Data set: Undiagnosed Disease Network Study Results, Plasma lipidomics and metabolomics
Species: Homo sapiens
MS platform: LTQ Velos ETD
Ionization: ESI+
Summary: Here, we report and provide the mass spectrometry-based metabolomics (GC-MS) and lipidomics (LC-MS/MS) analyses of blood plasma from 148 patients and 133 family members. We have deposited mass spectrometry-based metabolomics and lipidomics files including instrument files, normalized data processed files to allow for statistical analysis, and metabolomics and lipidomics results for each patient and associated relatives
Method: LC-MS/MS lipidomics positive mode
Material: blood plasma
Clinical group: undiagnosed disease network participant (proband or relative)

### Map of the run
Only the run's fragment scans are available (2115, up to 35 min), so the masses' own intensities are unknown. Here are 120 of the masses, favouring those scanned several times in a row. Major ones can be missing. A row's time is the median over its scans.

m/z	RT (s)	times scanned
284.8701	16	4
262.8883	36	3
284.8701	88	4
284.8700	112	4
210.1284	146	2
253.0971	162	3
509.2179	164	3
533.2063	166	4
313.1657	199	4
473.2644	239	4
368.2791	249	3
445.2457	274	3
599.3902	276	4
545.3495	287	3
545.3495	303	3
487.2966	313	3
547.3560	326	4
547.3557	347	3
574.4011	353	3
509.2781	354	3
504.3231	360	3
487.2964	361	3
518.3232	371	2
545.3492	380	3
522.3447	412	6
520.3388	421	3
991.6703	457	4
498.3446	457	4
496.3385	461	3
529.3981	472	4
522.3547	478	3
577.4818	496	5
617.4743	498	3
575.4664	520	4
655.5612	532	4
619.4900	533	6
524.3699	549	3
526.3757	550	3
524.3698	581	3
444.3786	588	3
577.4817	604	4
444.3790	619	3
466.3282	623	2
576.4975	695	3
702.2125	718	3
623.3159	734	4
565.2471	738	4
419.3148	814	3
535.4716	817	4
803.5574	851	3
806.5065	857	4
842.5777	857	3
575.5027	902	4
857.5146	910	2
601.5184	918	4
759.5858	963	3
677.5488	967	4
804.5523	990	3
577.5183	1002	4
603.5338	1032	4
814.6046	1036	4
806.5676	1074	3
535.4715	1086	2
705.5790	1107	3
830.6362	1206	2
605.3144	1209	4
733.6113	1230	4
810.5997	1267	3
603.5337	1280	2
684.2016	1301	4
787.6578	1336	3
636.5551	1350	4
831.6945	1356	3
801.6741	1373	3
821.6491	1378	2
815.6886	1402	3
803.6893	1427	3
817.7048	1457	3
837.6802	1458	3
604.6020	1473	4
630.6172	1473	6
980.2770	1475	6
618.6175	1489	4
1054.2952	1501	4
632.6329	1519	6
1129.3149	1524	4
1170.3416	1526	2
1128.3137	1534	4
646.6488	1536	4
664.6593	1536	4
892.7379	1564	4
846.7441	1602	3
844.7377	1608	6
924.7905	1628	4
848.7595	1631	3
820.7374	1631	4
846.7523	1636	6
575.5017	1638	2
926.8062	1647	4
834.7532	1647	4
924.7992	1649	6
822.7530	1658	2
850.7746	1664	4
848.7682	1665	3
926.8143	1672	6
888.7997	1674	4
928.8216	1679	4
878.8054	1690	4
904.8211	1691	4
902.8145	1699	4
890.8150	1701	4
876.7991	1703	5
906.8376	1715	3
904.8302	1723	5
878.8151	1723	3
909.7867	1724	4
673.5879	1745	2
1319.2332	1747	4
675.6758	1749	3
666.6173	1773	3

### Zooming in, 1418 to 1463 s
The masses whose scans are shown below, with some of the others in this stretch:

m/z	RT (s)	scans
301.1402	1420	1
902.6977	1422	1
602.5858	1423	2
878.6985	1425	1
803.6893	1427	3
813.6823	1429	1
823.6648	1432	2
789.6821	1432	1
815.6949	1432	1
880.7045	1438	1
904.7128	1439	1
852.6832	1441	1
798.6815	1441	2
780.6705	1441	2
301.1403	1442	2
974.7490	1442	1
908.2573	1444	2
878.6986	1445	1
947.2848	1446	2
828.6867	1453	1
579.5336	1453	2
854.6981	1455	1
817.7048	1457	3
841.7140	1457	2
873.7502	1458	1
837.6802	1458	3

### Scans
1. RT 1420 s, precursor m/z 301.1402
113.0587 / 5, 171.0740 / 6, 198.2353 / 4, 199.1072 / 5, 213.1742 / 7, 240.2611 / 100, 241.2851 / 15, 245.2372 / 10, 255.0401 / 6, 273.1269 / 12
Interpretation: Composition C16H22NaO4+; not identified further. Another ion of the same compound would help confirm this. Much of the strong signal is not assigned to this ion.

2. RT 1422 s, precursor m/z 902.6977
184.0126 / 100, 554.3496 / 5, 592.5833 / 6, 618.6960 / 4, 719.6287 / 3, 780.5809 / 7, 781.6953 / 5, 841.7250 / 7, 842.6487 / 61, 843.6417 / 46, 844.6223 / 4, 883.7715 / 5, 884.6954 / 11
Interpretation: Best ion formula, uncertain: C54H97NO7P+. A better scan would help confirm this.

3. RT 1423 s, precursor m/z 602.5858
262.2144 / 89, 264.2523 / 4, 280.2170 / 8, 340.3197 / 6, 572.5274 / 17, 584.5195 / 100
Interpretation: Composition C40H76NO2+; not identified further. A better scan would help confirm this. Much of the strong signal is not assigned to this ion.

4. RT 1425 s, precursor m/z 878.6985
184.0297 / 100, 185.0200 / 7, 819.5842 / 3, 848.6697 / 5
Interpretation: Composition C52H97NO7P+; not identified further. A better scan would help confirm this.

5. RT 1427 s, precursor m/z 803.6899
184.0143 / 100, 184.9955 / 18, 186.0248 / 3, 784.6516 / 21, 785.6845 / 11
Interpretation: Best ion formula, uncertain: C46H94N2O6P+. The selected precursor is its M+2 isotope peak.

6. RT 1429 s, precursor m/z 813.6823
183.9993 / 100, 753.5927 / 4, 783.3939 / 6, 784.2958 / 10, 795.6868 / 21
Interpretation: Best ion formula, uncertain: C47H94N2O6P+. A better scan would help confirm this.

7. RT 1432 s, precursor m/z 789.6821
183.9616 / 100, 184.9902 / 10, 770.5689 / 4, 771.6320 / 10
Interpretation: Best ion formula, uncertain: C45H94N2O6P+. Much of the strong signal is not assigned to this ion.

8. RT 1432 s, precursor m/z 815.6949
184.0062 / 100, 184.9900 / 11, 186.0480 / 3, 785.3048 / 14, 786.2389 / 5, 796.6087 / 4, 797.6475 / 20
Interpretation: Best ion formula, uncertain: C47H96N2O6P+. A better scan would help confirm this.

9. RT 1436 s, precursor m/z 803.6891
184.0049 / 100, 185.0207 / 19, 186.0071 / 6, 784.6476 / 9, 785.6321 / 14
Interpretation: Best ion formula, uncertain: C46H94N2O6P+. The selected precursor is its M+2 isotope peak.

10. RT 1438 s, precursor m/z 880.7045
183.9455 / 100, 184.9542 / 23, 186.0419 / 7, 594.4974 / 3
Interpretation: Best ion formula, uncertain: C52H97NO7P+. The selected precursor is its M+2 isotope peak.

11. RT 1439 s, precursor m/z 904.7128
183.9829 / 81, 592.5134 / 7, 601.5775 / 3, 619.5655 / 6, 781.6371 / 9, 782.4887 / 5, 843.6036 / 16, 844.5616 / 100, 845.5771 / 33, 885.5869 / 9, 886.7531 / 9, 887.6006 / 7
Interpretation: Best ion formula, uncertain: C54H99NO7P+. A better scan would help confirm this. Much of the strong signal is not assigned to this ion.

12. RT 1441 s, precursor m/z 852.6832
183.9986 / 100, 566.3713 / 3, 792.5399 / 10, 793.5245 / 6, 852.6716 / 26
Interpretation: Best ion formula, uncertain: C50H95NO7P+. A better scan would help confirm this.

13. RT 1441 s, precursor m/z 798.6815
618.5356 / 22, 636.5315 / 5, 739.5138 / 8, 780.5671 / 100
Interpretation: Composition C47H92NO8+; not identified further. A better scan would help confirm this. Much of the strong signal is not assigned to this ion.

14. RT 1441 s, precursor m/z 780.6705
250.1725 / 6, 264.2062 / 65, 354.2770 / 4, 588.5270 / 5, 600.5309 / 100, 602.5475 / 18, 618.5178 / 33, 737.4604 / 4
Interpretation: C47H90NO7+; most likely C47H91NO8 as [M+H-H2O]+. No structure assigned. Confidence 0.92. Likely class: Sphingolipids. A better scan would help confirm this.

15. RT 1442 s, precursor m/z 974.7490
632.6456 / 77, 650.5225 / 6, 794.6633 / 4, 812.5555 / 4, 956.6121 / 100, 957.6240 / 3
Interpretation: Best ion formula, uncertain: C54H104NO13+. A better scan would help confirm this. Much of the strong signal is not assigned to this ion.

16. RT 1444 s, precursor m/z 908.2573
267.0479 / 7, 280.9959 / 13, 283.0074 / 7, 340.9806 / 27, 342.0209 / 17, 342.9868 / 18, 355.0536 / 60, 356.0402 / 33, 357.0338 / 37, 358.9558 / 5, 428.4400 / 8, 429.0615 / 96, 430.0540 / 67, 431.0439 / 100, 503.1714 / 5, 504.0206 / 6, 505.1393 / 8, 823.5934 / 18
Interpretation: Reads as siloxane background ion. A better scan would help confirm this. Confidence 0.93.

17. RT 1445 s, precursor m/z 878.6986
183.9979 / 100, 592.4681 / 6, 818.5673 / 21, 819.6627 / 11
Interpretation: Best ion formula, uncertain: C52H97NO7P+. A better scan would help confirm this. Much of the strong signal is not assigned to this ion.

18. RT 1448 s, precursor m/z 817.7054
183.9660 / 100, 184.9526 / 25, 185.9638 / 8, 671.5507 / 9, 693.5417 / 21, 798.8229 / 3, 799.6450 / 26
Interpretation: Best ion formula, uncertain: C47H96N2O6P+. The selected precursor is its M+2 isotope peak.

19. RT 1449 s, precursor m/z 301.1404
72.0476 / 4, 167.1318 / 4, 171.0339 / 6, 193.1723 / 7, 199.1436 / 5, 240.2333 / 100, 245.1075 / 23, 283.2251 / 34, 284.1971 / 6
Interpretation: Composition C16H22NaO4+; not identified further. Another ion of the same compound would help confirm this. Much of the strong signal is not assigned to this ion.

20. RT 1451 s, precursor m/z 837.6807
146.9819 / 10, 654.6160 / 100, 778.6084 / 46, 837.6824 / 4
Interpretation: Likely the lipid SM 42:1;O2 (C47H95N2O6P, [M+Na]+). Confidence 0.83.
Peaks:
- 146.9819 C2H5NaO4P+
- 654.6160 C42H81NNaO2+ (C5H14NO4P lost)
- 778.6084 C44H86NNaO6P+ (C3H9N lost)
- 837.6824 C47H95N2NaO6P+ (precursor)

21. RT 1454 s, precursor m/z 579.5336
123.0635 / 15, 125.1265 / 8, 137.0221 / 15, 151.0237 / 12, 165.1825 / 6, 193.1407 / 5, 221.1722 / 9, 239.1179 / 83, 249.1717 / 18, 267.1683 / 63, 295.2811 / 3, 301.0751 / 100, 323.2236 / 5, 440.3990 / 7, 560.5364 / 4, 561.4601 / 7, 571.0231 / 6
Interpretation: Composition C37H71O4+; not identified further. A better scan would help confirm this. Much of the strong signal is not assigned to this ion.

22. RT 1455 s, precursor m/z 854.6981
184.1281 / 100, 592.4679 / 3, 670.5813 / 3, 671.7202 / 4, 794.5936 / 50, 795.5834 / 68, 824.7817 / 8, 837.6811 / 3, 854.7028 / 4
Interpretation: Best ion formula, uncertain: C50H97NO7P+. A better scan would help confirm this. Much of the strong signal is not assigned to this ion.

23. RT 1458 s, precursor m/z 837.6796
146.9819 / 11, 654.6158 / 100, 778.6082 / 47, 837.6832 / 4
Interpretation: Likely the lipid SM 42:1;O2 (C47H95N2O6P, [M+Na]+). Confidence 0.83.
Peaks:
- 146.9819 C2H5NaO4P+
- 654.6158 C42H81NNaO2+ (C5H14NO4P lost)
- 778.6082 C44H86NNaO6P+ (C3H9N lost)
- 837.6832 C47H95N2NaO6P+ (precursor)

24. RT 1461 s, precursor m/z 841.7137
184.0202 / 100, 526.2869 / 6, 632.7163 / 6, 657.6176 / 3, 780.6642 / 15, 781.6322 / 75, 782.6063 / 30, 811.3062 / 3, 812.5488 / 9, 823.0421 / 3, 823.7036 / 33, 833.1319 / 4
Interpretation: Best ion formula, uncertain: C49H98N2O6P+.

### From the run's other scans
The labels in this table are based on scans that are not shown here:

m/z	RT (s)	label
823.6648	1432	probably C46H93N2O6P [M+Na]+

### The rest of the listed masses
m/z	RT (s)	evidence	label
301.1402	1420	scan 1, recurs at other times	probably C16H22NaO4+ (the spectrum may be mixed) (perhaps background, or a peak's tail)
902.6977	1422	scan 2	tentatively C54H97NO7P+
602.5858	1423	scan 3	probably C40H76NO2+ (the spectrum may be mixed)
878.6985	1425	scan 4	probably C52H97NO7P+
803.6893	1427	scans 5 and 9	perhaps an isotope peak of C46H94N2O6P+
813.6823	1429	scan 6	tentatively C47H94N2O6P+
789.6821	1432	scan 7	tentatively C45H94N2O6P+ (the spectrum may be mixed)
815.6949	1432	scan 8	tentatively C47H96N2O6P+
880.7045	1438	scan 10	perhaps an isotope peak of C52H97NO7P+
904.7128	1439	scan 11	tentatively C54H99NO7P+ (the spectrum may be mixed)
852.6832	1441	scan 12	tentatively C50H95NO7P+
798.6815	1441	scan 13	probably C47H92NO8+ (the spectrum may be mixed)
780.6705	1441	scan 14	probably C47H91NO8 [M+H-H2O]+
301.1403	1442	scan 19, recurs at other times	probably C16H22NaO4+ (the spectrum may be mixed) (perhaps background, or a peak's tail)
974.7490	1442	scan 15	tentatively C54H104NO13+ (the spectrum may be mixed)
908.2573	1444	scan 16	probably a siloxane background ion
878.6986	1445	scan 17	tentatively C52H97NO7P+ (the spectrum may be mixed)
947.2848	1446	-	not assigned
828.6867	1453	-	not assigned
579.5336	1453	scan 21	probably C37H71O4+ (the spectrum may be mixed)
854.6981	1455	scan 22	tentatively C50H97NO7P+ (the spectrum may be mixed)
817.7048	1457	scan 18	perhaps an isotope peak of C47H96N2O6P+
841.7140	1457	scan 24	tentatively C49H98N2O6P+
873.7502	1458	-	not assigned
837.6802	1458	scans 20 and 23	likely SM 42:1;O2, C47H95N2O6P [M+Na]+